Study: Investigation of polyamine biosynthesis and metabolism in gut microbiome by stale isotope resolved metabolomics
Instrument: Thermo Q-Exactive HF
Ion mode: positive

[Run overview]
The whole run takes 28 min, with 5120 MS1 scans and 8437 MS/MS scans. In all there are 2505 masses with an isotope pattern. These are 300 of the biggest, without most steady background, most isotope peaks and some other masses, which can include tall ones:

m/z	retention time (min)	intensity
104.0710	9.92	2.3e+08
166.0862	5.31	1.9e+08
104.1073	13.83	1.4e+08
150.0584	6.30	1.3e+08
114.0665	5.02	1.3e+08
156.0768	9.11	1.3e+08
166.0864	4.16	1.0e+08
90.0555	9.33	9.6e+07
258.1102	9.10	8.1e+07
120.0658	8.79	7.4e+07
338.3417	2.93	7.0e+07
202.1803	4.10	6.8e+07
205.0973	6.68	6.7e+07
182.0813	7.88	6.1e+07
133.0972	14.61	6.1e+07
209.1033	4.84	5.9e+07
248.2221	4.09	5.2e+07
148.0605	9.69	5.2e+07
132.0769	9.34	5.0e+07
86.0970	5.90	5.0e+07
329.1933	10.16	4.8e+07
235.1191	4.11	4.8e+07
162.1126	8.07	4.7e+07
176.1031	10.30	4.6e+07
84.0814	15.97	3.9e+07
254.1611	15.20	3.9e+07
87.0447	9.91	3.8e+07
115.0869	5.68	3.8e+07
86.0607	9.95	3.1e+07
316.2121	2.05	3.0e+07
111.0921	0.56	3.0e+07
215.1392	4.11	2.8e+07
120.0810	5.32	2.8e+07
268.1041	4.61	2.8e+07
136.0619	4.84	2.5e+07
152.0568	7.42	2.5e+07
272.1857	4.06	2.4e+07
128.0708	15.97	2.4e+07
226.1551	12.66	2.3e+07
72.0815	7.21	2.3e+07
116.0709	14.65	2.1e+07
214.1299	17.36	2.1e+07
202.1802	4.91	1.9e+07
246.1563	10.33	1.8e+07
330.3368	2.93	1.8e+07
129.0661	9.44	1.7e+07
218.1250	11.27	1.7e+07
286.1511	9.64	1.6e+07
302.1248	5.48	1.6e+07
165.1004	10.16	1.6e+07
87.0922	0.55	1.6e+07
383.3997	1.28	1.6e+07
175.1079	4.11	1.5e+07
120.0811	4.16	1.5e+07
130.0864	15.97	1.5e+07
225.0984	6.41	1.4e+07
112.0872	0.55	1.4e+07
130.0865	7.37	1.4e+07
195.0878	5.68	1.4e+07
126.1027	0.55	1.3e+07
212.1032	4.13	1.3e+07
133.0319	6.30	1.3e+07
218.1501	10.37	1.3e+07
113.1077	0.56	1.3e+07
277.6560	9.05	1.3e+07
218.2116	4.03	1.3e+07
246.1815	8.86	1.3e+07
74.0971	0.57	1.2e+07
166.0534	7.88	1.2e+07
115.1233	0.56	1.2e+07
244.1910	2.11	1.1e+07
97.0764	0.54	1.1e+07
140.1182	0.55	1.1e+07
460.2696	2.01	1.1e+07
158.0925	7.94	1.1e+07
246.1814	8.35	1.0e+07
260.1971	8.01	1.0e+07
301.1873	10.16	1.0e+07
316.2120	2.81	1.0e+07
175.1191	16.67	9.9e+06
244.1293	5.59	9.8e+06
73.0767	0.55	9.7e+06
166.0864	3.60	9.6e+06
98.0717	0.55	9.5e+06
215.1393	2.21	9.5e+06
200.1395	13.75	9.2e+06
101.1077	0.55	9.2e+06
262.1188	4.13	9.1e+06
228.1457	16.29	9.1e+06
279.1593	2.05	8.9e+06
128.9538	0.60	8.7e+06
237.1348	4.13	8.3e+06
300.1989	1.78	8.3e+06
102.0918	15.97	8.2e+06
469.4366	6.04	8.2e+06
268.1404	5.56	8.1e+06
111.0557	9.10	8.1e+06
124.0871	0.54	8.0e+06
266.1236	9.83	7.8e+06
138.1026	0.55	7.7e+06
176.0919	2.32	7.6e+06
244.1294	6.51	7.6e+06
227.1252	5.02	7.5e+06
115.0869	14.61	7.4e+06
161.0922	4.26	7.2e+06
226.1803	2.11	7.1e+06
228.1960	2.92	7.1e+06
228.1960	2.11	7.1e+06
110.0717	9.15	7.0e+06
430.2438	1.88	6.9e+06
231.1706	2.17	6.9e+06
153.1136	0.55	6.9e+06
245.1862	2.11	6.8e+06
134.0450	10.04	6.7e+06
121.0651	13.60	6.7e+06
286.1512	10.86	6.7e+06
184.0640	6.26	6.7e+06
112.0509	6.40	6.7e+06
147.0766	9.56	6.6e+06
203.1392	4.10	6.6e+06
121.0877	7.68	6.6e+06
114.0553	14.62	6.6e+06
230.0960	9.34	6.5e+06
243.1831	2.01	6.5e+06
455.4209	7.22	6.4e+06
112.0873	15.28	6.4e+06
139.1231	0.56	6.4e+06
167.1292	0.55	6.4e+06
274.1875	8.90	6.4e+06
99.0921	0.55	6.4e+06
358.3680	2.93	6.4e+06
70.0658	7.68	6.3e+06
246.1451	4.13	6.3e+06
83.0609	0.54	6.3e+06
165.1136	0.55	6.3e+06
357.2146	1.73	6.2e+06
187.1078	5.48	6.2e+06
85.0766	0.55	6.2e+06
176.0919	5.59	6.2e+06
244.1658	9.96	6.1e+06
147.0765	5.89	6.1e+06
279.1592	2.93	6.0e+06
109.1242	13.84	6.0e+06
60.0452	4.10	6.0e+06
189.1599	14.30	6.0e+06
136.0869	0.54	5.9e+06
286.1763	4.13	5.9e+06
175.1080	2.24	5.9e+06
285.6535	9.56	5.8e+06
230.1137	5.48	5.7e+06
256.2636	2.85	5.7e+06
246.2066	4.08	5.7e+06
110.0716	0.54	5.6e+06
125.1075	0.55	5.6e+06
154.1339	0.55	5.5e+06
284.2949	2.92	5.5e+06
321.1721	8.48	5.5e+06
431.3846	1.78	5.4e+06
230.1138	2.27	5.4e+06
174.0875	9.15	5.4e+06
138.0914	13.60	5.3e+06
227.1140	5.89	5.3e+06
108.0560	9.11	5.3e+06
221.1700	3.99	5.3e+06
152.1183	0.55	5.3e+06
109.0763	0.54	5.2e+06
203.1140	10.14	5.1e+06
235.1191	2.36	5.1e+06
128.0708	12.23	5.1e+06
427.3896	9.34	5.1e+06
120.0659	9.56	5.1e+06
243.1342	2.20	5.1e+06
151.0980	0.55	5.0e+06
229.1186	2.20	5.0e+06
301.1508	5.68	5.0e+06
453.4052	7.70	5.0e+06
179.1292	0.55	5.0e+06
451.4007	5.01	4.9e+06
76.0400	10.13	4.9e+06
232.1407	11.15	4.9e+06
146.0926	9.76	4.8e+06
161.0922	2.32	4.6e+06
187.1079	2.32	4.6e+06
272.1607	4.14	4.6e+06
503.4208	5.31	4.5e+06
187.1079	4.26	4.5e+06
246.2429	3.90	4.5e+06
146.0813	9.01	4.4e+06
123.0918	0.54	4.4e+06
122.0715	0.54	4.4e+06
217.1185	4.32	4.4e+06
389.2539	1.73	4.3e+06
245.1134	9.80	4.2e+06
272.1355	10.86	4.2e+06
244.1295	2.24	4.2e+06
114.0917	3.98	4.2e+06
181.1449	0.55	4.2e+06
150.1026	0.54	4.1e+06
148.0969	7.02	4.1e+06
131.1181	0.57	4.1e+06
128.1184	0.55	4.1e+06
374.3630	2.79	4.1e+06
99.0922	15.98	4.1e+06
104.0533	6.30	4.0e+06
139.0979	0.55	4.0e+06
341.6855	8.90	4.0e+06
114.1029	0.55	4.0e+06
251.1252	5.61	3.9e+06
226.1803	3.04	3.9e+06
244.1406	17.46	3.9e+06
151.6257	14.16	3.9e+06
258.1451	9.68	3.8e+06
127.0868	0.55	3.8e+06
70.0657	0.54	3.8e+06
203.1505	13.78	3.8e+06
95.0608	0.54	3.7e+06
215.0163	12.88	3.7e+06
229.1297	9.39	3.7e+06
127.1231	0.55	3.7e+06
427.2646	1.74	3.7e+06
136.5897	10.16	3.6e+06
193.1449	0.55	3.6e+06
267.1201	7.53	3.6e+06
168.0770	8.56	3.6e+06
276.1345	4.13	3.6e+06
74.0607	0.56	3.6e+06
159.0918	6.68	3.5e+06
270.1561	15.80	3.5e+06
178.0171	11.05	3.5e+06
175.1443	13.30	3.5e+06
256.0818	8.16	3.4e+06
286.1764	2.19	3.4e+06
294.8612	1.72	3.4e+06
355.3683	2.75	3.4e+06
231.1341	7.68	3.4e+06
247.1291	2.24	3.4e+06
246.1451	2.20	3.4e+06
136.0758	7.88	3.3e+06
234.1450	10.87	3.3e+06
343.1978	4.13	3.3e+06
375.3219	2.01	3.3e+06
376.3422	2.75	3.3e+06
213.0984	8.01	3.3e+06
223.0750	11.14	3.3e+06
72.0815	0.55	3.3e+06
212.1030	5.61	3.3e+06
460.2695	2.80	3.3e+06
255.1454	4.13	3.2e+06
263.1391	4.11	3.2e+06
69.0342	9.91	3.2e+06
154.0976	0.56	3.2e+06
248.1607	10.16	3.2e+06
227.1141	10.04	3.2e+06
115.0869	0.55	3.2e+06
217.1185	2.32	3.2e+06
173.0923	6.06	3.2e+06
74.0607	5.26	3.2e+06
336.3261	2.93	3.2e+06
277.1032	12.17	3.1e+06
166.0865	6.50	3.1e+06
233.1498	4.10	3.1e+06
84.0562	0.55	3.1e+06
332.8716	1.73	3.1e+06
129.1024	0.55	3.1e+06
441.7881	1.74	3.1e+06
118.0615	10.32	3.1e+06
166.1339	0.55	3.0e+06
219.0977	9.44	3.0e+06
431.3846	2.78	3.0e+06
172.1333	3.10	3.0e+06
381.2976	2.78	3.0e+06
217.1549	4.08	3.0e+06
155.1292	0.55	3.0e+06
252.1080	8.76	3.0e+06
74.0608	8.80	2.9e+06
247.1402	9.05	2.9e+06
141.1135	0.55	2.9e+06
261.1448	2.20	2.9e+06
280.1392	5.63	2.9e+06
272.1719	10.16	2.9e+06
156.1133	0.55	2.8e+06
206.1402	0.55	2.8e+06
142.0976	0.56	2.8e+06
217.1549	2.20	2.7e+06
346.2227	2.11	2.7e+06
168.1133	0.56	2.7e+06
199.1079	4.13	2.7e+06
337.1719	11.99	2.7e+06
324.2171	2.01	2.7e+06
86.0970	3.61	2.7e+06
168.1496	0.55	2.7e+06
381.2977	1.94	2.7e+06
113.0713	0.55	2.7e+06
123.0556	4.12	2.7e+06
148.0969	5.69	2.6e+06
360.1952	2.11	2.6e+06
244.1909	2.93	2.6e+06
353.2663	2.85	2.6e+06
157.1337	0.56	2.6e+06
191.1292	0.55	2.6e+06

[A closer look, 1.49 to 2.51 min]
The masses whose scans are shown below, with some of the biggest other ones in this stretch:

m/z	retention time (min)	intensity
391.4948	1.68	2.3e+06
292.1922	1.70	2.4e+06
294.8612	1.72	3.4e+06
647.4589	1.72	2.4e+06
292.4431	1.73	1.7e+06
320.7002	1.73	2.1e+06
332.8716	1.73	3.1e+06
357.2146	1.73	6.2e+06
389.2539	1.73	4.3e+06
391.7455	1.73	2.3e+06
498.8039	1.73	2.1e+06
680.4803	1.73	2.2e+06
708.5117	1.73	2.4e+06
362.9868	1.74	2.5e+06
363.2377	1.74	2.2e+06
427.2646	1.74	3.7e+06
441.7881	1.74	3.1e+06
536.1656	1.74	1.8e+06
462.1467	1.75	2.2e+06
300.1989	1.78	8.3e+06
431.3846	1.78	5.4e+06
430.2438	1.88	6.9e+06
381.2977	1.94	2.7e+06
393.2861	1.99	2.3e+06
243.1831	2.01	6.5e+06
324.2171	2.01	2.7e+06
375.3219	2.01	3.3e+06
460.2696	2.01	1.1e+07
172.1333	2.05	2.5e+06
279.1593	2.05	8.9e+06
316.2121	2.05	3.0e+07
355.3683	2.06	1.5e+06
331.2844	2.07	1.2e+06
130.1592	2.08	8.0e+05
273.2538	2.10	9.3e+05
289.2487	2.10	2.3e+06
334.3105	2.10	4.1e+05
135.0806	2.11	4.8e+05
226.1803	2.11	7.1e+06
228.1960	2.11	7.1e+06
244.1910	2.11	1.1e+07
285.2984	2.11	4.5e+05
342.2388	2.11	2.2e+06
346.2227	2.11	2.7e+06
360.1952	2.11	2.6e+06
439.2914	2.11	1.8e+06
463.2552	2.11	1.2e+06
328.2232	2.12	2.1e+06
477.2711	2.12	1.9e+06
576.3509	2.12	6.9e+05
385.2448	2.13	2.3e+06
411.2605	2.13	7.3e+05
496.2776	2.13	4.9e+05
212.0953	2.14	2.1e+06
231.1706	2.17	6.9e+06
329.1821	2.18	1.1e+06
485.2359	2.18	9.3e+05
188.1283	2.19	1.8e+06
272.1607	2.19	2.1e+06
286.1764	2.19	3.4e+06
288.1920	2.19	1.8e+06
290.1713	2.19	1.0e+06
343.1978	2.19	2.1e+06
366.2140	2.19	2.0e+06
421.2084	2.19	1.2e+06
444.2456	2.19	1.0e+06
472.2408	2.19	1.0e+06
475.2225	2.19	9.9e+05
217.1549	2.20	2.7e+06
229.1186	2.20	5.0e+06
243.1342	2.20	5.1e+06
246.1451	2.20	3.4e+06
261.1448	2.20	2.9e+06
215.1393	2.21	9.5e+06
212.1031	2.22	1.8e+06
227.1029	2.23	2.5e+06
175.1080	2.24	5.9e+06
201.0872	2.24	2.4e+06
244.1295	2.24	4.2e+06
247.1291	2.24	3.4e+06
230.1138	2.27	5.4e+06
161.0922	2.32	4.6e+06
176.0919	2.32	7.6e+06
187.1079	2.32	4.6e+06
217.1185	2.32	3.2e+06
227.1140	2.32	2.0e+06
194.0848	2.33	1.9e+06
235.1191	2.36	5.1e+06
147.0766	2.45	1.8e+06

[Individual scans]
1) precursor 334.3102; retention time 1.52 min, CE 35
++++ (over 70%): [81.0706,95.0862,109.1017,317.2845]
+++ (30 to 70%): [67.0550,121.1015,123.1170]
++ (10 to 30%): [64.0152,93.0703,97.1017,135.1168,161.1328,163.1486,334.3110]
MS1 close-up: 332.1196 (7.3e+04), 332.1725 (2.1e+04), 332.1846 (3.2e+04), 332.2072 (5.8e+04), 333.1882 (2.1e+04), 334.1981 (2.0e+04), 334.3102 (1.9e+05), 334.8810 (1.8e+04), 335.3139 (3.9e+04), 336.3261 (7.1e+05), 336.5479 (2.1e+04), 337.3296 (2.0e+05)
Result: The ion is C22H40NO+. (p = 1.00).
Fragment ions:
67.0550 C5H7+
81.0706 C6H9+
93.0703 C7H9+
95.0862 C7H11+
97.1017 C7H13+
109.1017 C8H13+
121.1015 C9H13+
123.1170 C9H15+
135.1168 C10H15+
161.1328 C12H17+
163.1486 C12H19+
317.2845 C22H37O+
334.3110 C22H40NO+ precursor

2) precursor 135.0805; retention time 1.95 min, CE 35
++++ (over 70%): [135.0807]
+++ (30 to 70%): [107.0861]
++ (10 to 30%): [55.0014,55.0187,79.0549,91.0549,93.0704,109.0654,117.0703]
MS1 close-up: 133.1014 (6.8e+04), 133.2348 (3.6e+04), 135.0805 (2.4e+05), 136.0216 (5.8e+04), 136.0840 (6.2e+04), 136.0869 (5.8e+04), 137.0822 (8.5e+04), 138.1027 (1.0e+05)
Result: The ion is C9H11O+. (p = 1.00).
Fragment ions:
55.0187 C3H3O+
79.0549 C6H7+
91.0549 C7H7+
93.0704 C7H9+
107.0861 C8H11+
109.0654 C7H9O+
117.0703 C9H9+
135.0807 C9H11O+ precursor

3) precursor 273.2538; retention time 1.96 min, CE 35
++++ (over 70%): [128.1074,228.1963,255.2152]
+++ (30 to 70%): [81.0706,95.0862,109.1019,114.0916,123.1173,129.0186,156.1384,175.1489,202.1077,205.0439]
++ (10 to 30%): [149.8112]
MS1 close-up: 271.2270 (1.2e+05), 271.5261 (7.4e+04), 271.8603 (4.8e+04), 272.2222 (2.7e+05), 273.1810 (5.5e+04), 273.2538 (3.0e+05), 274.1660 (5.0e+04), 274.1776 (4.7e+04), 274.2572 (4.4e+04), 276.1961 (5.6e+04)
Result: Tentative composition C15H33N2O2+. (p = 0.73).
Fragment ions:
81.0706 C6H9+
95.0862 C7H11+
109.1019 C8H13+
114.0916 C6H12NO+
123.1173 C9H15+
128.1074 C7H14NO+
156.1384 C9H18NO+
228.1963 C13H26NO2+

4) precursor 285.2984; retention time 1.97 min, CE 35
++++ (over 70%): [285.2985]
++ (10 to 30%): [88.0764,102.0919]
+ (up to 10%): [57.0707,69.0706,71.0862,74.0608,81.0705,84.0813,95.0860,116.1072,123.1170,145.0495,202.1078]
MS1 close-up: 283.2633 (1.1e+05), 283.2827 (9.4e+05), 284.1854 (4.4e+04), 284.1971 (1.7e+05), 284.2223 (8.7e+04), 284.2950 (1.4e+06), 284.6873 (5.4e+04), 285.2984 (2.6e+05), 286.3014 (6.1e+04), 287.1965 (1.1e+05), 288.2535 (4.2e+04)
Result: Low-mass fragments fit 84.0813 C5H10N+, 81.0705 C6H9+, 74.0608 C3H8NO+, 71.0862 C5H11+, 69.0706 C5H9+. Possible markers: 84.0813 (lysine or pipecolate immonium).

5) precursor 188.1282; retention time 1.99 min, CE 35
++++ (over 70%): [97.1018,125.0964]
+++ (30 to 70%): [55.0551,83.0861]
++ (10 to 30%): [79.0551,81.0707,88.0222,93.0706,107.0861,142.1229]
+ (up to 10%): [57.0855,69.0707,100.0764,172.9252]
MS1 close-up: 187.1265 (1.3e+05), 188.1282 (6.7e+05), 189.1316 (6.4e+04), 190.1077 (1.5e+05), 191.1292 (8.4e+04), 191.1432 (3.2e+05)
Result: Ion C9H18NO3+, likely [M+H]+ of C9H17NO3; structure open. (p = 0.90).
Fragment ions:
55.0551 C4H7+
69.0707 C5H9+
79.0551 C6H7+
81.0707 C6H9+
83.0861 C6H11+
93.0706 C7H9+
97.1018 C7H13+
100.0764 C5H10NO+
107.0861 C8H11+
125.0964 C8H13O+
142.1229 C8H16NO+

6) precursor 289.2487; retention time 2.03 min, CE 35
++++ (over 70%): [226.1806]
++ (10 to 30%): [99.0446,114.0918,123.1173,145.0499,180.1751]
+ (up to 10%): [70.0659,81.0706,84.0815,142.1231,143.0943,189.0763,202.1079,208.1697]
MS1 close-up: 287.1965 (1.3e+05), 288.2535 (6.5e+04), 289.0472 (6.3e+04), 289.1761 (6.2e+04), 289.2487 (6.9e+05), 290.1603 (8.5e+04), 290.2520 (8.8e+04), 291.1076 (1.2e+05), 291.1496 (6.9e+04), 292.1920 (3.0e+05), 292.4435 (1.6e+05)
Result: [M+NH4]+ of C15H29NO3; a weak lead is Gly-C13:0, CCCCCCCCCCCCC(=O)NCC(=O)O or something close to it. (p = 0.58).
Fragment ions:
70.0659 C4H8N+
81.0706 C6H9+
84.0815 C5H10N+
99.0446 C5H7O2+
114.0918 C6H12NO+
123.1173 C9H15+
142.1231 C8H16NO+
180.1751 C12H22N+
208.1697 C13H22NO+
226.1806 C13H24NO2+
Structure candidates for C15H29NO3 [M+NH4]+, most likely first:
0.21 Gly-C13:0, CCCCCCCCCCCCC(=O)NCC(=O)O
0.79 other

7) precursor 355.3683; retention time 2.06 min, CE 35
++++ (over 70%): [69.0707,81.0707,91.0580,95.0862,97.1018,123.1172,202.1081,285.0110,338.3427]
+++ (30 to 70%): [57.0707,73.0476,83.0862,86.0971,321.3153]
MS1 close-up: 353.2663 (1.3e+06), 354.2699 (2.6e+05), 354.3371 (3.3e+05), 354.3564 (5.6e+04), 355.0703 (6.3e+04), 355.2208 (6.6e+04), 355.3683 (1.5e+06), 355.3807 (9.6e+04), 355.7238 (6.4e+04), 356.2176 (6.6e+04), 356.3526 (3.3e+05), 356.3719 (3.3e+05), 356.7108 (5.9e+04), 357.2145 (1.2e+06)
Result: Ion C22H47N2O+, likely [M+NH4]+ of C22H43NO; structure open. (p = 0.75).
Fragment ions:
57.0707 C4H9+
69.0707 C5H9+
81.0707 C6H9+
83.0862 C6H11+
86.0971 C5H12N+
95.0862 C7H11+
97.1018 C7H13+
123.1172 C9H15+
338.3427 C22H44NO+

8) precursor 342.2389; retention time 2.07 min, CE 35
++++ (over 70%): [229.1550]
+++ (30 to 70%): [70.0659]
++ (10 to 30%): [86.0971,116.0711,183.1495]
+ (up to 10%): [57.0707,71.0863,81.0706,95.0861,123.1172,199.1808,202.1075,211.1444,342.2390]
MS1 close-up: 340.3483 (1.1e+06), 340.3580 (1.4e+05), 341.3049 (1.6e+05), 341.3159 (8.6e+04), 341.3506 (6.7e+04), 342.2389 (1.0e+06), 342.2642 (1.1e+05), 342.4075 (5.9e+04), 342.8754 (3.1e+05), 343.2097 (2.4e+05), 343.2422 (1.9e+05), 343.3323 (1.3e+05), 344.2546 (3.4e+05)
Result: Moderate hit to diprotin A, CCC(C)C(N)C(=O)N1CCCC1C(=O)NC(C(=O)O)C(C)CC; C17H31N3O4 as [M+H]+. The formula is firmer than the structure.
Fragment ions:
70.0659 C4H8N+
86.0971 C5H12N+
116.0711 C5H10NO2+
183.1495 C10H19N2O+
211.1444 C11H19N2O2+
229.1550 C11H21N2O3+
342.2390 C17H32N3O4+ precursor

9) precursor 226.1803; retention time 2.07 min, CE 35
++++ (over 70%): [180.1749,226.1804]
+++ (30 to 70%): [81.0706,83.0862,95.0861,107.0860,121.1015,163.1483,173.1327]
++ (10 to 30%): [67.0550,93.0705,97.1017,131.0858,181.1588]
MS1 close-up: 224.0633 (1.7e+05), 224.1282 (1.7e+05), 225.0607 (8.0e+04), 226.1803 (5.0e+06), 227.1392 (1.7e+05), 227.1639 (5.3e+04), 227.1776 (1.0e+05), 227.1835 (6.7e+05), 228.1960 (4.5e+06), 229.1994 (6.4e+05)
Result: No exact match. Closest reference: Brassylic acid, O=C(O)CCCCCCCCCCCC(=O)O ([M+H-H2O]+ 227.1642), shifted by -0.9840 (+HN -O). (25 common, 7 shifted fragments) Ion formula C13H24NO2+. Reads as O replaced by NH (such as acid to amide). The link is tentative.
Fragment ions:
81.0706 C6H9+
83.0862 C6H11+
93.0705 C7H9+
95.0861 C7H11+
97.1017 C7H13+
107.0860 C8H11+
121.1015 C9H13+
131.0858 C10H11+
163.1483 C12H19+
173.1327 C13H17+
180.1749 C12H22N+
181.1588 C12H21O+
226.1804 C13H24NO2+ precursor

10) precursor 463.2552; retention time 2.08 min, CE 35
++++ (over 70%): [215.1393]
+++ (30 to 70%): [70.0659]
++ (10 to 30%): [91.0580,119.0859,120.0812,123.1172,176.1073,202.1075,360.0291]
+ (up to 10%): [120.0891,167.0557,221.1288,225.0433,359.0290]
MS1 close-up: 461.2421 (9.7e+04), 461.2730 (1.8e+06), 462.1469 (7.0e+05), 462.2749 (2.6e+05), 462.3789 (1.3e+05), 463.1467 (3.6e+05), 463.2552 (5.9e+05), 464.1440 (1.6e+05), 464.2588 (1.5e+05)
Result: Ion C23H35N4O6+, likely [M+H]+ of C23H34N4O6; structure open. (p = 0.98).
Fragment ions:
70.0659 C4H8N+
119.0859 C9H11+
120.0812 C8H10N+
123.1172 C9H15+
167.0557 C5H11O6+
176.1073 C11H14NO+
202.1075 C9H16NO4+
215.1393 C10H19N2O3+
221.1288 C12H17N2O2+

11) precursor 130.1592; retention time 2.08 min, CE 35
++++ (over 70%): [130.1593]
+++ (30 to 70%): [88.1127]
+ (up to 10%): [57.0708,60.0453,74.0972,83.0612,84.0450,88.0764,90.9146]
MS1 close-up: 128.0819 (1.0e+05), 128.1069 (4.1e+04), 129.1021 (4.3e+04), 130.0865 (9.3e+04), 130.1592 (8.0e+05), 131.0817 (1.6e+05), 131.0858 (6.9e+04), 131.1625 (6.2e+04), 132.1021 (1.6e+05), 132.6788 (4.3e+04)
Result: The ion is C8H20N+. (p = 1.00). Class: Organonitrogen compounds.
Fragment ions:
57.0708 C4H9+
74.0972 C4H12N+
88.1127 C5H14N+
130.1593 C8H20N+ precursor

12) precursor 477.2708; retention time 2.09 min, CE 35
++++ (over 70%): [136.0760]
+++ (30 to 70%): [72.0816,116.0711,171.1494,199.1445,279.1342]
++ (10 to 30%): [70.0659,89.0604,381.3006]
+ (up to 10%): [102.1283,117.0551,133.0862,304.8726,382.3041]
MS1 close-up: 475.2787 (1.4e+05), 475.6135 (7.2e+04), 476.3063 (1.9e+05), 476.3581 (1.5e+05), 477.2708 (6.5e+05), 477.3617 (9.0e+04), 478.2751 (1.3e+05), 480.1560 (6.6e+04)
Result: Ion C24H37N4O6+, likely [M+H]+ of C24H36N4O6; structure open. (p = 0.96).
Fragment ions:
70.0659 C4H8N+
72.0816 C4H10N+
102.1283 C6H16N+
116.0711 C5H10NO2+
117.0551 C5H9O3+
136.0760 C8H10NO+
171.1494 C9H19N2O+
199.1445 C10H19N2O2+
279.1342 C14H19N2O4+
Structure candidates for C24H36N4O6 [M+H]+, most likely first:
0.19 CC(C)C(N)C(=O)NC(C(=O)NC(Cc1ccc(O)cc1)C(=O)N1CCCC1C(=O)O)C(C)C (in silico)
0.81 other

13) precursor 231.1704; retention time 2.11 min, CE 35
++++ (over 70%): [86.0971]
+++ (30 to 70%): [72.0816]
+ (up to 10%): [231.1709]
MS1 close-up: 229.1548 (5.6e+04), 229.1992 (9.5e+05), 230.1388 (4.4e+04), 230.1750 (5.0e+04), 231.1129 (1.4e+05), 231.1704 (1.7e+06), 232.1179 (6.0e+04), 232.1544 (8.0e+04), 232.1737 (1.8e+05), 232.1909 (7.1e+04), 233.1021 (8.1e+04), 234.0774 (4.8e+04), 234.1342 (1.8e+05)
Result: [M+H]+ of C11H22N2O3; a weak lead is H-Ile-Val-OH, CCC(C)C(N)C(=O)NC(C(=O)O)C(C)C or something close to it. (p = 0.57).
Fragment ions:
72.0816 C4H10N+
86.0971 C5H12N+
231.1709 C11H23N2O3+ precursor
Structure candidates for C11H22N2O3 [M+H]+, most likely first:
0.26 H-Ile-Val-OH, CCC(C)C(N)C(=O)NC(C(=O)O)C(C)C
0.06 Leucylvaline, CC(C)CC(N)C(=O)NC(C(=O)O)C(C)C
0.68 other

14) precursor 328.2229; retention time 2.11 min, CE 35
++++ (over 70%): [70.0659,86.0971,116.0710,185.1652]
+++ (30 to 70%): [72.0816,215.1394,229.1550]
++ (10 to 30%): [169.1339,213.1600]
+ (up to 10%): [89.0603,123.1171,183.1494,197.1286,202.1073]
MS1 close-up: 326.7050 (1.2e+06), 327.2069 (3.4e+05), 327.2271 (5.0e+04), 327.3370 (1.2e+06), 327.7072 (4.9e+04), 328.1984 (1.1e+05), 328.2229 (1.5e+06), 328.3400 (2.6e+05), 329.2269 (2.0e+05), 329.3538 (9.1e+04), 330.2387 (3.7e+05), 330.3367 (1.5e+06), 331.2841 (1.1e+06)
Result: Ion C16H30N3O4+, likely [M+H]+ of C16H29N3O4; structure open. (p = 0.97). Class: Carboxylic acids and derivatives.
Fragment ions:
70.0659 C4H8N+
72.0816 C4H10N+
86.0971 C5H12N+
116.0710 C5H10NO2+
123.1171 C9H15+
169.1339 C9H17N2O+
183.1494 C10H19N2O+
185.1652 C10H21N2O+
197.1286 C10H17N2O2+
202.1073 C9H16NO4+
213.1600 C11H21N2O2+
215.1394 C10H19N2O3+
229.1550 C11H21N2O3+
Structure candidates for C16H29N3O4 [M+H]+, most likely first:
0.14 Ile-Val-Pro, CCC(C)C(N)C(=O)NC(C(=O)N1CCCC1C(=O)O)C(C)C
0.06 Leu-Val-Pro, CC(C)CC(N)C(=O)NC(C(=O)N1CCCC1C(=O)O)C(C)C
0.06 Val-Ile-Pro, CCC(C)C(NC(=O)C(N)C(C)C)C(=O)N1CCCC1C(=O)O
0.74 other

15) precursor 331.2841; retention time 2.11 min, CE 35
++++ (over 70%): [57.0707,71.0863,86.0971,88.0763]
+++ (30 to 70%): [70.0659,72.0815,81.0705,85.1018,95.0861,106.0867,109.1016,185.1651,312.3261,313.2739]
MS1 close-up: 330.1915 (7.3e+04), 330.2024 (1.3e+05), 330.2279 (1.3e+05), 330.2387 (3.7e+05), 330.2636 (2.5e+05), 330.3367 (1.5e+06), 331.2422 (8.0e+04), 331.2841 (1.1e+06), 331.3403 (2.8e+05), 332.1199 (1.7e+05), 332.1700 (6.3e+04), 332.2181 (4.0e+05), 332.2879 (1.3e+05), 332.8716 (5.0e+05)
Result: Precursor loses H2O to 313.2739. Low-mass fragments fit 109.1016 C8H13+, 106.0867 C4H12NO2+, 95.0861 C7H11+, 88.0763 C4H10NO+, 86.0971 C5H12N+, 85.1018 C6H13+, 81.0705 C6H9+, 72.0815 C4H10N+, 71.0863 C5H11+, 70.0659 C4H8N+. Possible markers: 86.0971 (leucine or isoleucine immonium), 70.0659 (proline immonium).

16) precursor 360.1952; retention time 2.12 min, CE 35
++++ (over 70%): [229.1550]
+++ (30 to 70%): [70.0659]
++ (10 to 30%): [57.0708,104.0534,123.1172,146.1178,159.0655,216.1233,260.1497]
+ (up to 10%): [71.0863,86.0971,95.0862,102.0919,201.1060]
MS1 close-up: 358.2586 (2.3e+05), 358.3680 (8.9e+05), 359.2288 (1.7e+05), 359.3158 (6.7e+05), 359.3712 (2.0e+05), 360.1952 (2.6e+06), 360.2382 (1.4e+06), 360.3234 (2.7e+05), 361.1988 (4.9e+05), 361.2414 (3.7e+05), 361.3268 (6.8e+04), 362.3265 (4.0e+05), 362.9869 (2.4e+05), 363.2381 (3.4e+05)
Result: Ion C16H30N3O4S+, likely [M+H]+ of C16H29N3O4S; structure open. (p = 0.83).
Fragment ions:
57.0708 C4H9+
70.0659 C4H8N+
71.0863 C5H11+
86.0971 C5H12N+
95.0862 C7H11+
102.0919 C5H12NO+
104.0534 C4H10NS+
123.1172 C9H15+
146.1178 C7H16NO2+
159.0655 C7H11O4+
201.1060 C9H17N2OS+
216.1233 C10H18NO4+
229.1550 C11H21N2O3+
Structure candidates for C16H29N3O4S [M+H]+, most likely first:
0.20 Met-Pro-Leu, CSCCC(N)C(=O)N1CCCC1C(=O)NC(CC(C)C)C(=O)O
0.17 Met-Pro-Ile, CCC(C)C(NC(=O)C1CCCN1C(=O)C(N)CCSC)C(=O)O
0.63 other

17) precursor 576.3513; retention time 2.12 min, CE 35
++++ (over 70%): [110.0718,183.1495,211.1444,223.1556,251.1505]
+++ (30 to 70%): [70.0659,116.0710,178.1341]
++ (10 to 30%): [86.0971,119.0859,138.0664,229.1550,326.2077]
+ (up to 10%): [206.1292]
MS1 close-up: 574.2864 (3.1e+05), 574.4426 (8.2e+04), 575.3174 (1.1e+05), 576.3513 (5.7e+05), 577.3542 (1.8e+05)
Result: Ion C28H46N7O6+, likely [M+H]+ of C28H45N7O6; structure open. (p = 0.99). Class: Polypeptides.
Fragment ions:
70.0659 C4H8N+
86.0971 C5H12N+
110.0718 C5H8N3+
116.0710 C5H10NO2+
119.0859 C9H11+
138.0664 C6H8N3O+
178.1341 C10H16N3+
183.1495 C10H19N2O+
206.1292 C11H16N3O+
211.1444 C11H19N2O2+
229.1550 C11H21N2O3+

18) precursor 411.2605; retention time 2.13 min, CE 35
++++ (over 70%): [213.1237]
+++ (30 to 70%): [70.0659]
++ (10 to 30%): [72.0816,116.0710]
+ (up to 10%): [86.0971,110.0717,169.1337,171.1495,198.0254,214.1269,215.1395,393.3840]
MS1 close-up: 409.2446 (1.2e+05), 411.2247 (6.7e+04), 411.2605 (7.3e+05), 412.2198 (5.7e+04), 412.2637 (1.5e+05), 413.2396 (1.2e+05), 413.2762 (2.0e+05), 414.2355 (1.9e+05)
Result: [M+H]+ of C20H34N4O5; a weak lead is CC(C)C(N)C(=O)NC(C(=O)N1CCCC1C(=O)N1CCCC1C(=O)O)C(C)C or something close to it. (p = 0.53). Class: Polypeptides.
Fragment ions:
70.0659 C4H8N+
72.0816 C4H10N+
86.0971 C5H12N+
110.0717 C5H8N3+
116.0710 C5H10NO2+
169.1337 C9H17N2O+
171.1495 C9H19N2O+
213.1237 C10H17N2O3+
215.1395 C10H19N2O3+
Structure candidates for C20H34N4O5 [M+H]+, most likely first:
0.43 CC(C)C(N)C(=O)NC(C(=O)N1CCCC1C(=O)N1CCCC1C(=O)O)C(C)C
0.57 other

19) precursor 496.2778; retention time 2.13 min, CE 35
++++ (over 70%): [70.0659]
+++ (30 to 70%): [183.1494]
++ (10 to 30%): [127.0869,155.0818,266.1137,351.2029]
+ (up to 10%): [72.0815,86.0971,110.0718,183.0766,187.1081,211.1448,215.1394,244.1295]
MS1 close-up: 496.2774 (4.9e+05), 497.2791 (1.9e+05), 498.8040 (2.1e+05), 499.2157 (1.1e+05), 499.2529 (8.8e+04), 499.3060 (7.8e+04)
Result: Ion C23H38N5O7+, likely [M+H]+ of C23H37N5O7; structure open. (p = 0.90). Class: Polypeptides.
Fragment ions:
70.0659 C4H8N+
72.0815 C4H10N+
86.0971 C5H12N+
110.0718 C5H8N3+
127.0869 C6H11N2O+
155.0818 C7H11N2O2+
183.0766 C8H11N2O3+
183.1494 C10H19N2O+
187.1081 C8H15N2O3+
211.1448 C11H19N2O2+
215.1394 C10H19N2O3+
244.1295 C10H18N3O4+
266.1137 C12H16N3O4+
351.2029 C17H27N4O4+
Structure candidates for C23H37N5O7 [M+H]+, most likely first:
0.08 CCC(C)C(NC(=O)C1CCCN1C(=O)CNC(=O)C1CCC(=O)N1)C(=O)NC(C(=O)O)C(C)C (in silico)
0.06 CC(C)CC(NC(=O)C1CCCN1C(=O)CNC(=O)C1CCC(=O)N1)C(=O)NC(C(=O)O)C(C)C (in silico)
0.86 other

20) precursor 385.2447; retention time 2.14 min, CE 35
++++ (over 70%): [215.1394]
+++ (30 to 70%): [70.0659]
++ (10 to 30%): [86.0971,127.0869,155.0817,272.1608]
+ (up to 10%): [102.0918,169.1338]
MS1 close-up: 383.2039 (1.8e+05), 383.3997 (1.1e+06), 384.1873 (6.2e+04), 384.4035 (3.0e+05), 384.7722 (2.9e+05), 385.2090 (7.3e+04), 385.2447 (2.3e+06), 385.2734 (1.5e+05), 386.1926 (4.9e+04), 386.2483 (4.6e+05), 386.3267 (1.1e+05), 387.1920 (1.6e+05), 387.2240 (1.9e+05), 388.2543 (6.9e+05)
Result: Ion C18H33N4O5+, likely [M+H]+ of C18H32N4O5; structure open. (p = 0.98). Class: Polypeptides.
Fragment ions:
70.0659 C4H8N+
86.0971 C5H12N+
102.0918 C5H12NO+
127.0869 C6H11N2O+
155.0817 C7H11N2O2+
169.1338 C9H17N2O+
215.1394 C10H19N2O3+
272.1608 C12H22N3O4+
Structure candidates for C18H32N4O5 [M+H]+, most likely first:
0.11 CC(C)CC(N)C(=O)NCC(=O)N1CCCC1C(=O)NC(C(=O)O)C(C)C (in silico)
0.09 CCC(C)C(N)C(=O)NCC(=O)N1CCCC1C(=O)NC(C(=O)O)C(C)C (in silico)
0.80 other

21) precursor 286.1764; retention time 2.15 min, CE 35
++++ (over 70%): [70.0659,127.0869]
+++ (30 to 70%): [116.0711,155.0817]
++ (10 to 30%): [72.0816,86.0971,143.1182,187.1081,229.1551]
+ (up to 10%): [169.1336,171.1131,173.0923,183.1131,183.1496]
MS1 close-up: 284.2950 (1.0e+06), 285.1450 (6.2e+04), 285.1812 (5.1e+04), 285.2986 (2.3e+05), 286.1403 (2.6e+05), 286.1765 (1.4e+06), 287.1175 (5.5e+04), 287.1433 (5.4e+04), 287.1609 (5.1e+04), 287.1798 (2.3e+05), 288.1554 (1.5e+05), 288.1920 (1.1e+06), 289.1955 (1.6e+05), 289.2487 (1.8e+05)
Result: Ion C13H24N3O4+, likely [M+H]+ of C13H23N3O4; structure open. (p = 1.00).
Fragment ions:
70.0659 C4H8N+
72.0816 C4H10N+
86.0971 C5H12N+
116.0711 C5H10NO2+
127.0869 C6H11N2O+
143.1182 C7H15N2O+
155.0817 C7H11N2O2+
169.1336 C9H17N2O+
171.1131 C8H15N2O2+
173.0923 C7H13N2O3+
183.1131 C9H15N2O2+
183.1496 C10H19N2O+
187.1081 C8H15N2O3+
229.1551 C11H21N2O3+

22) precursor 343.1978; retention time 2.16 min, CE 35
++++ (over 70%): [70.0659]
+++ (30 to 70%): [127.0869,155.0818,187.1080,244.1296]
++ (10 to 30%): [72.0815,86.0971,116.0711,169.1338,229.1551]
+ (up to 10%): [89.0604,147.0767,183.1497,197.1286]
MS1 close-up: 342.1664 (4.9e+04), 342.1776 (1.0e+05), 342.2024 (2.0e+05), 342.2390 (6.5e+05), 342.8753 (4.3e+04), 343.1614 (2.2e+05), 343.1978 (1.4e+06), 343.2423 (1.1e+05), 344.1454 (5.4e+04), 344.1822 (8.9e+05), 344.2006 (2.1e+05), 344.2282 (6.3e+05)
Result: Ion C15H27N4O5+, likely [M+H]+ of C15H26N4O5; structure open. (p = 0.99).
Fragment ions:
70.0659 C4H8N+
72.0815 C4H10N+
86.0971 C5H12N+
89.0604 C4H9O2+
116.0711 C5H10NO2+
127.0869 C6H11N2O+
147.0767 C5H11N2O3+
155.0818 C7H11N2O2+
169.1338 C9H17N2O+
183.1497 C10H19N2O+
187.1080 C8H15N2O3+
197.1286 C10H17N2O2+
229.1551 C11H21N2O3+
244.1296 C10H18N3O4+

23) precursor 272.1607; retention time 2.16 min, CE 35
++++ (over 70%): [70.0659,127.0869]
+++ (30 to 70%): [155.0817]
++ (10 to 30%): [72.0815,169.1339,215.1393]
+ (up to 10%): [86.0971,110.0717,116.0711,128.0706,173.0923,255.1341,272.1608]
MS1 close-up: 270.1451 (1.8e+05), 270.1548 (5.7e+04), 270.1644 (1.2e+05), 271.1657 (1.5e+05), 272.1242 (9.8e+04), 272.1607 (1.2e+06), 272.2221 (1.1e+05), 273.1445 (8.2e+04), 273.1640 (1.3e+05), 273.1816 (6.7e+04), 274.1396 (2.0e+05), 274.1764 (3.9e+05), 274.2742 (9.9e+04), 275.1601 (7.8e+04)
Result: The ion is C12H22N3O4+. (p = 1.00). Class: Polypeptides.
Fragment ions:
70.0659 C4H8N+
72.0815 C4H10N+
86.0971 C5H12N+
110.0717 C5H8N3+
116.0711 C5H10NO2+
127.0869 C6H11N2O+
128.0706 C6H10NO2+
155.0817 C7H11N2O2+
169.1339 C9H17N2O+
173.0923 C7H13N2O3+
215.1393 C10H19N2O3+
255.1341 C12H19N2O4+
272.1608 C12H22N3O4+ precursor

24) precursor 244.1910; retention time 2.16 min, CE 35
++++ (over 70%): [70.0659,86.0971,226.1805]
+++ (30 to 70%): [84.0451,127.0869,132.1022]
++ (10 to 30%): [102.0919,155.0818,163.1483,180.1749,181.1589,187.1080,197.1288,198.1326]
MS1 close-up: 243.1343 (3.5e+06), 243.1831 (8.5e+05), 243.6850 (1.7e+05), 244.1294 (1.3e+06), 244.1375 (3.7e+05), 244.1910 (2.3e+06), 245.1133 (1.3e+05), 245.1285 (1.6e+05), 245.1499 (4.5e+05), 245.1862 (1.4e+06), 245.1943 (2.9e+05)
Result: Tentative composition C13H26NO3+. (p = 0.88).
Fragment ions:
70.0659 C4H8N+
84.0451 C4H6NO+
86.0971 C5H12N+
102.0919 C5H12NO+
132.1022 C6H14NO2+
163.1483 C12H19+
180.1749 C12H22N+
181.1589 C12H21O+
226.1805 C13H24NO2+

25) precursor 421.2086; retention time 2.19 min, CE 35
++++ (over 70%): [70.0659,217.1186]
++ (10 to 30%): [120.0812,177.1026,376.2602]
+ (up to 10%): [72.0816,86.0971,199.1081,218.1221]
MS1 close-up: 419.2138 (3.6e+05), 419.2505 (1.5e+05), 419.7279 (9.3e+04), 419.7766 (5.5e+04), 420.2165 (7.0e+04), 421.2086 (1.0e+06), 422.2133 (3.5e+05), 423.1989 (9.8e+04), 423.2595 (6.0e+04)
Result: Ion C20H29N4O6+, likely [M+H]+ of C20H28N4O6; structure open. (p = 0.99). Class: Polypeptides.
Fragment ions:
70.0659 C4H8N+
72.0816 C4H10N+
86.0971 C5H12N+
120.0812 C8H10N+
177.1026 C10H13N2O+
199.1081 C9H15N2O3+
217.1186 C9H17N2O4+
Structure candidates for C20H28N4O6 [M+H]+, most likely first:
0.20 CC(O)C(NC(=O)C1CCCN1C(=O)C(Cc1ccccc1)NC(=O)CN)C(=O)O (in silico)
0.80 other

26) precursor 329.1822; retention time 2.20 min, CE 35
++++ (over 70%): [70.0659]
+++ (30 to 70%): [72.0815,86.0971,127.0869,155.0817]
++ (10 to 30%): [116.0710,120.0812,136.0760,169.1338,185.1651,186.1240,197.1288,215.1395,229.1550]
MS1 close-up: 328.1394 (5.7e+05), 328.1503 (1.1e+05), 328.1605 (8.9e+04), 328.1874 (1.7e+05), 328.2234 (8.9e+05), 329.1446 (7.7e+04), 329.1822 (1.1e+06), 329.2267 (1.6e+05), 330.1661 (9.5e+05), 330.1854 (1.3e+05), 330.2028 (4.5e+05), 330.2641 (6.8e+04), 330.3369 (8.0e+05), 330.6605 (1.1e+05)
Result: Ion C14H25N4O5+, likely [M+H]+ of C14H24N4O5; structure open. (p = 0.98). Class: Polypeptides.
Fragment ions:
70.0659 C4H8N+
72.0815 C4H10N+
86.0971 C5H12N+
116.0710 C5H10NO2+
120.0812 C8H10N+
127.0869 C6H11N2O+
136.0760 C8H10NO+
155.0817 C7H11N2O2+
169.1338 C9H17N2O+
185.1651 C10H21N2O+
186.1240 C8H16N3O2+
197.1288 C10H17N2O2+
215.1395 C10H19N2O3+
229.1550 C11H21N2O3+

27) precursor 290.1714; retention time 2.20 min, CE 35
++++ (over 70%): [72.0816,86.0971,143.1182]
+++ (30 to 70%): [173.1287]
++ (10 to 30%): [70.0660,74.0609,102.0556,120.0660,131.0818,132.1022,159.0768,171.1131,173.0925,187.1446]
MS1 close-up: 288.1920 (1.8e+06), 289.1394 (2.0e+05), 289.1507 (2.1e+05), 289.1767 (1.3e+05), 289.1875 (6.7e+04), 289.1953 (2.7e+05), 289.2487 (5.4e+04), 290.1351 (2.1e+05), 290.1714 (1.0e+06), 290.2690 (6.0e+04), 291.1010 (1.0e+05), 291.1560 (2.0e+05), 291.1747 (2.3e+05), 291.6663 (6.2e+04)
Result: Ion C12H24N3O5+, likely [M+H]+ of C12H23N3O5; structure open. (p = 0.97).
Fragment ions:
70.0660 C4H8N+
72.0816 C4H10N+
74.0609 C3H8NO+
86.0971 C5H12N+
102.0556 C4H8NO2+
120.0660 C4H10NO3+
131.0818 C5H11N2O2+
132.1022 C6H14NO2+
143.1182 C7H15N2O+
159.0768 C6H11N2O3+
171.1131 C8H15N2O2+
173.0925 C7H13N2O3+
173.1287 C8H17N2O2+
187.1446 C9H19N2O2+
Structure candidates for C12H23N3O5 [M+H]+, most likely first:
0.08 Gly-Thr-Ile, CCC(C)C(NC(=O)C(NC(=O)CN)C(C)O)C(=O)O
0.04 Ser-Ala-Ile, CCC(C)C(NC(=O)C(C)NC(=O)C(N)CO)C(=O)O
0.04 Gly-Ile-Thr, CCC(C)C(NC(=O)CN)C(=O)NC(C(=O)O)C(C)O
0.84 other

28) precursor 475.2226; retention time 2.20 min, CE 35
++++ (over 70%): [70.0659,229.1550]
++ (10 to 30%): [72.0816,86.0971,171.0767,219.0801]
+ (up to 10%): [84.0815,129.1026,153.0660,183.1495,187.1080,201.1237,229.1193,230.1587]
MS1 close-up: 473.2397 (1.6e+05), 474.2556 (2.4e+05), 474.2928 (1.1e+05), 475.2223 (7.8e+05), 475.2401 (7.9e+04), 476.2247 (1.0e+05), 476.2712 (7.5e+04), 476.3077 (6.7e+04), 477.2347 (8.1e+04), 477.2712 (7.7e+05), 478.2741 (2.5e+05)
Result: Ion C20H35N4O7S+, likely [M+H]+ of C20H34N4O7S; structure open. (p = 0.96).
Fragment ions:
70.0659 C4H8N+
72.0816 C4H10N+
84.0815 C5H10N+
86.0971 C5H12N+
129.1026 C6H13N2O+
153.0660 C7H9N2O2+
171.0767 C7H11N2O3+
183.1495 C10H19N2O+
187.1080 C8H15N2O3+
201.1237 C9H17N2O3+
219.0801 C8H15N2O3S+
229.1193 C10H17N2O4+
229.1550 C11H21N2O3+
Structure candidates for C20H34N4O7S [M+H]+, most likely first:
0.08 CCC(C)C(NC(=O)C1CCCN1C(=O)C(CCSC)NC(=O)C(N)CC(=O)O)C(=O)O (in silico)
0.04 CSCCC(NC(=O)C(N)CC(=O)O)C(=O)N1CCCC1C(=O)NC(CC(C)C)C(=O)O (in silico)
0.88 other

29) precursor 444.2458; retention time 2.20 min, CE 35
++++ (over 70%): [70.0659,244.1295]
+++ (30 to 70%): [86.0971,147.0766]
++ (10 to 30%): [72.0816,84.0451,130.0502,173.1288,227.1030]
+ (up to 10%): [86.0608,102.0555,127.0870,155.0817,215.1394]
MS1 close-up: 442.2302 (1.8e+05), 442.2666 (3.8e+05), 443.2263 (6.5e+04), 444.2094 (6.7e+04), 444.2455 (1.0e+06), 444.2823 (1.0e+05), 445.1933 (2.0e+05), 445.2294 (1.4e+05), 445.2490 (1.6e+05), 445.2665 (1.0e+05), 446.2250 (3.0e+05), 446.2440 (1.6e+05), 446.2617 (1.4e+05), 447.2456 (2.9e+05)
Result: Ion C19H34N5O7+, likely [M+H]+ of C19H33N5O7; structure open. (p = 0.96).
Fragment ions:
70.0659 C4H8N+
72.0816 C4H10N+
84.0451 C4H6NO+
86.0608 C4H8NO+
86.0971 C5H12N+
102.0555 C4H8NO2+
127.0870 C6H11N2O+
130.0502 C5H8NO3+
147.0766 C5H11N2O3+
155.0817 C7H11N2O2+
173.1288 C8H17N2O2+
215.1394 C10H19N2O3+
227.1030 C10H15N2O4+
244.1295 C10H18N3O4+

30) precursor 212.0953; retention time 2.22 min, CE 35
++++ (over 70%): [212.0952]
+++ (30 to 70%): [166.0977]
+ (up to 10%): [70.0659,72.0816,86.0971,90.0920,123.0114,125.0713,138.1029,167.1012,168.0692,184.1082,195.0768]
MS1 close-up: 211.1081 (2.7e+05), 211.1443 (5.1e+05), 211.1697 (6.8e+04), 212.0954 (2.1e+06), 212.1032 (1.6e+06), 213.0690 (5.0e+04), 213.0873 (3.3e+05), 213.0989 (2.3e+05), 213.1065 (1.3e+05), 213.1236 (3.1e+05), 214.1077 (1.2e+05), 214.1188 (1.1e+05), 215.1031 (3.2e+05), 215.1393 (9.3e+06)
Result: Tentative composition C7H18NO4S+.

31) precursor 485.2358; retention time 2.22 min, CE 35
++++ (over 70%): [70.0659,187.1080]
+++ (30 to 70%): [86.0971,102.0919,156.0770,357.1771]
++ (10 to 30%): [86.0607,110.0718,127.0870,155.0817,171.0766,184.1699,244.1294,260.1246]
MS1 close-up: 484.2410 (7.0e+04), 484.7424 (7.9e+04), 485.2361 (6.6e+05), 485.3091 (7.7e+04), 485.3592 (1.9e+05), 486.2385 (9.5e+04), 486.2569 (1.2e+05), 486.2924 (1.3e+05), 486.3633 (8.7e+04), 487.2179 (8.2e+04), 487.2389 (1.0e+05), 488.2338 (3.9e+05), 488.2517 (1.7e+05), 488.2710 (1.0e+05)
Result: Ion C20H33N6O8+, likely [M+H]+ of C20H32N6O8; structure open. (p = 0.92). Class: Polypeptides.
Fragment ions:
70.0659 C4H8N+
86.0607 C4H8NO+
86.0971 C5H12N+
102.0919 C5H12NO+
110.0718 C5H8N3+
127.0870 C6H11N2O+
155.0817 C7H11N2O2+
156.0770 C6H10N3O2+
171.0766 C7H11N2O3+
184.1699 C11H22NO+
187.1080 C8H15N2O3+
244.1294 C10H18N3O4+
260.1246 C10H18N3O5+
357.1771 C15H25N4O6+

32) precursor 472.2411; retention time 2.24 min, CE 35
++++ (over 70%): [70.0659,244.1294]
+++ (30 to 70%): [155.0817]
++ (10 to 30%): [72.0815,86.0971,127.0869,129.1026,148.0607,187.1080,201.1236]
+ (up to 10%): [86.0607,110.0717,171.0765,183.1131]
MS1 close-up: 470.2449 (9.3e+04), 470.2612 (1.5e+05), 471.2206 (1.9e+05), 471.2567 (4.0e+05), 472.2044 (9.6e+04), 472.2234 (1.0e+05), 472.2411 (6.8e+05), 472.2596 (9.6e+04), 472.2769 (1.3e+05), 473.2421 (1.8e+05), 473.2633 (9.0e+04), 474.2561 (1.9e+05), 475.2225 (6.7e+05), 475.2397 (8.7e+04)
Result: Ion C20H34N5O8+, likely [M+H]+ of C20H33N5O8; structure open. (p = 0.92).
Fragment ions:
70.0659 C4H8N+
72.0815 C4H10N+
86.0607 C4H8NO+
86.0971 C5H12N+
110.0717 C5H8N3+
127.0869 C6H11N2O+
129.1026 C6H13N2O+
148.0607 C5H10NO4+
155.0817 C7H11N2O2+
171.0765 C7H11N2O3+
183.1131 C9H15N2O2+
187.1080 C8H15N2O3+
201.1236 C9H17N2O3+
244.1294 C10H18N3O4+

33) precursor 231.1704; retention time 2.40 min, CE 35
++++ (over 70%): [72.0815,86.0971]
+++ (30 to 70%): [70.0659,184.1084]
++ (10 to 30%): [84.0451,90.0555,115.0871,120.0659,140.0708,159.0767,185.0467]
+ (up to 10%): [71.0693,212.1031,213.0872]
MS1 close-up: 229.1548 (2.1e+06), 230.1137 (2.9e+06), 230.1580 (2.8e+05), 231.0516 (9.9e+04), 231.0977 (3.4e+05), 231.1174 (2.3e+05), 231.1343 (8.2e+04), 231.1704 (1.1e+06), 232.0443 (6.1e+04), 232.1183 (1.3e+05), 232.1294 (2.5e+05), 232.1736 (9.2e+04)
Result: The ion is C11H23N2O3+. (p = 1.00). Class: Carboxylic acids and derivatives.
Fragment ions:
70.0659 C4H8N+
72.0815 C4H10N+
84.0451 C4H6NO+
86.0971 C5H12N+
90.0555 C3H8NO2+
115.0871 C5H11N2O+
120.0659 C4H10NO3+
159.0767 C6H11N2O3+

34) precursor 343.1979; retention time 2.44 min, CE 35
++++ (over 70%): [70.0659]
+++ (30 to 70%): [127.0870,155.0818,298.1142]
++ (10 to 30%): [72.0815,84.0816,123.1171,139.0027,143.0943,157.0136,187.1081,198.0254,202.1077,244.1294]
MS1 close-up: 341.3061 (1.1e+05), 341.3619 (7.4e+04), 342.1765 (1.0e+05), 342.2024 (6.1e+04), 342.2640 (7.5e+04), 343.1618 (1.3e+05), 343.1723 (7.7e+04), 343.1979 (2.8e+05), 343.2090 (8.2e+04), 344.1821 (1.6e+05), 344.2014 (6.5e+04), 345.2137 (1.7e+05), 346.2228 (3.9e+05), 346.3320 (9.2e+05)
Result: Ion C15H27N4O5+, likely [M+H]+ of C15H26N4O5; structure open. This scan alone may not settle the call. (p = 0.92) The spectrum may be mixed.
Fragment ions:
70.0659 C4H8N+
72.0815 C4H10N+
84.0816 C5H10N+
123.1171 C9H15+
127.0870 C6H11N2O+
155.0818 C7H11N2O2+
157.0136 C6H5O5+
187.1081 C8H15N2O3+
202.1077 C9H16NO4+
244.1294 C10H18N3O4+

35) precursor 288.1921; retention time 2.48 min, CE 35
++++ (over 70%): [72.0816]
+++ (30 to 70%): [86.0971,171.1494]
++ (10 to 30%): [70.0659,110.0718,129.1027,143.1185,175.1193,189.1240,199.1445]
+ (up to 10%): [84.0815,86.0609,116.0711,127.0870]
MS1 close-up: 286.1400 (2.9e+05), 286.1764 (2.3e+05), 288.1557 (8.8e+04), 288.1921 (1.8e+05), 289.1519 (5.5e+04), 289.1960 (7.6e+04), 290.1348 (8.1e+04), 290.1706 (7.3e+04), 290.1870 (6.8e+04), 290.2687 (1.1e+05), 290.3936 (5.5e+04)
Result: Low-mass fragments fit 143.1185 C7H15N2O+, 129.1027 C6H13N2O+, 127.0870 C6H11N2O+, 116.0711 C5H10NO2+, 110.0718 C5H8N3+, 86.0971 C5H12N+, 86.0609 C4H8NO+, 84.0815 C5H10N+, 72.0816 C4H10N+, 70.0659 C4H8N+. Possible markers: 86.0971 (leucine or isoleucine immonium), 70.0659 (proline immonium).

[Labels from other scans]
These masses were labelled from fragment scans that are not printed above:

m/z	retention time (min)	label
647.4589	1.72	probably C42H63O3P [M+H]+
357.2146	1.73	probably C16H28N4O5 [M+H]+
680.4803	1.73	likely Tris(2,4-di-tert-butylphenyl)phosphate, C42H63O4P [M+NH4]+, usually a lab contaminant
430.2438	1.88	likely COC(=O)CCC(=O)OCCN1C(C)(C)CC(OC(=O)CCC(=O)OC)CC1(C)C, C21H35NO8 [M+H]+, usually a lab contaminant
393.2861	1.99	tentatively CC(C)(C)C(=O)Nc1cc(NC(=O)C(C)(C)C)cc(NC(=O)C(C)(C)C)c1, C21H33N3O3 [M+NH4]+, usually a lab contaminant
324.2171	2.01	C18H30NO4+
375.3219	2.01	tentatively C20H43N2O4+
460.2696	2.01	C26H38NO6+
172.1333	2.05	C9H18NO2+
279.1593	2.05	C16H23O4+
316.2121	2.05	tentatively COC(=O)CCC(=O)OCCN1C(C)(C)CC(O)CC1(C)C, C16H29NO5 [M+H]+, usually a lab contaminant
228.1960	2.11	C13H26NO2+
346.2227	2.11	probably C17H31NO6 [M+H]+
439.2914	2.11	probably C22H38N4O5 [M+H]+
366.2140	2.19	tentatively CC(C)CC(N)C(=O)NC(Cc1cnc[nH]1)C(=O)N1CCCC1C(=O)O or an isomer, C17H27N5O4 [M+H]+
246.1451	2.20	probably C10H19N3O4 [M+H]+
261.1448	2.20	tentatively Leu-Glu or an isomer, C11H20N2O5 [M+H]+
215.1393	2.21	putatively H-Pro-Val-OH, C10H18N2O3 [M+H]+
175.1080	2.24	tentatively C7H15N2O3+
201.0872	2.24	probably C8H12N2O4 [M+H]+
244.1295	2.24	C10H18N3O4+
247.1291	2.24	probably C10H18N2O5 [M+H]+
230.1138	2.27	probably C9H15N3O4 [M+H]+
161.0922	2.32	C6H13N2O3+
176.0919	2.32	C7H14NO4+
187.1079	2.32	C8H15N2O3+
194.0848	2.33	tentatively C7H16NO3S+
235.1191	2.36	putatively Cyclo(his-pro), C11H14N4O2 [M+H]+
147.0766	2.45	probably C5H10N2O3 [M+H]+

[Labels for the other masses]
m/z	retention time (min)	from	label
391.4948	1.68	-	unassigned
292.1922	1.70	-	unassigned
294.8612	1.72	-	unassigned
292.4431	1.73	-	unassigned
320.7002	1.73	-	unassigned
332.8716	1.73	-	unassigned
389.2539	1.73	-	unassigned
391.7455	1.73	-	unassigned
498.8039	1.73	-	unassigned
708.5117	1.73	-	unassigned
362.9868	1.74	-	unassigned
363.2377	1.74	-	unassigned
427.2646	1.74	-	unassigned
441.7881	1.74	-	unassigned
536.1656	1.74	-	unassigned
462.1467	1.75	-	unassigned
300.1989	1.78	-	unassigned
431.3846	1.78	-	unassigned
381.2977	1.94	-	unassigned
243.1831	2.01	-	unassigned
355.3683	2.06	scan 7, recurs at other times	probably C22H43NO [M+NH4]+ (perhaps background, or a peak's tail)
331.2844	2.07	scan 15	unassigned
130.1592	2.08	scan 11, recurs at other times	C8H20N+ (perhaps background, or a peak's tail)
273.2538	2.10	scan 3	tentatively C15H33N2O2+
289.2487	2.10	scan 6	tentatively Gly-C13:0 or an isomer, C15H29NO3 [M+NH4]+
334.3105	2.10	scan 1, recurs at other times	C22H40NO+ (perhaps background, or a peak's tail)
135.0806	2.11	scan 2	C9H11O+
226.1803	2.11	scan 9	C13H24NO2+
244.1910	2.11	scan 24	tentatively C13H26NO3+
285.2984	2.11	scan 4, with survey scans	probably an isotope peak of 284.2949
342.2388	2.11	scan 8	tentatively diprotin A or an isomer, C17H31N3O4 [M+H]+
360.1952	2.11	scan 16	probably C16H29N3O4S [M+H]+
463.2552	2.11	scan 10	probably C23H34N4O6 [M+H]+
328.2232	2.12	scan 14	probably C16H29N3O4 [M+H]+
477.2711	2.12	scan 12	probably C24H36N4O6 [M+H]+
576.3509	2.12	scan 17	probably C28H45N7O6 [M+H]+
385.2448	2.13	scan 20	probably C18H32N4O5 [M+H]+
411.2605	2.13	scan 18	tentatively CC(C)C(N)C(=O)NC(C(=O)N1CCCC1C(=O)N1CCCC1C(=O)O)C(C)C or an isomer, C20H34N4O5 [M+H]+
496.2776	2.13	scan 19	probably C23H37N5O7 [M+H]+
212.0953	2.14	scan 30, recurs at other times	tentatively C7H18NO4S+ (perhaps background, or a peak's tail)
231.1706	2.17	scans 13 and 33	tentatively H-Ile-Val-OH or an isomer, C11H22N2O3 [M+H]+
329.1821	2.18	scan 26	probably C14H24N4O5 [M+H]+
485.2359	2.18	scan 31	probably C20H32N6O8 [M+H]+
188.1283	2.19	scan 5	probably C9H17NO3 [M+H]+
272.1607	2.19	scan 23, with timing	probably [M+H-H2O]+ of the molecule that gives 290.1713 (C12H23N3O5)
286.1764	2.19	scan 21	probably C13H23N3O4 [M+H]+
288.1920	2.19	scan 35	unassigned
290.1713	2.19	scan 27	probably C12H23N3O5 [M+H]+
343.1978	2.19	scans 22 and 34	probably C15H26N4O5 [M+H]+
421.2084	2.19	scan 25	probably C20H28N4O6 [M+H]+
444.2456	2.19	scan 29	probably C19H33N5O7 [M+H]+
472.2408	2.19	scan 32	probably C20H33N5O8 [M+H]+
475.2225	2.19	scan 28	probably C20H34N4O7S [M+H]+
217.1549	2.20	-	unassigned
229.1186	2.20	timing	probably [M+H-H2O]+ of the molecule that gives 247.1291 (C10H18N2O5)
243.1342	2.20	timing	probably [M+H-H2O]+ of the molecule that gives 261.1448 (tentatively Leu-Glu or an isomer)
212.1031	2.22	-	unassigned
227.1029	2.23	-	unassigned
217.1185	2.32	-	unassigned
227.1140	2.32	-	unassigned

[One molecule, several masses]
- At 2.19 min, 2 masses probably come from one molecule, C12H23N3O5: 290.1713 [M+H]+ and 272.1607 [M+H-H2O]+.
- At 2.20 min, 2 masses probably come from one molecule, tentatively Leu-Glu or an isomer (C11H20N2O5): 261.1448 [M+H]+ and 243.1342 [M+H-H2O]+.
- At 2.24 min, 2 masses probably come from one molecule, C10H18N2O5: 247.1291 [M+H]+ and 229.1186 [M+H-H2O]+.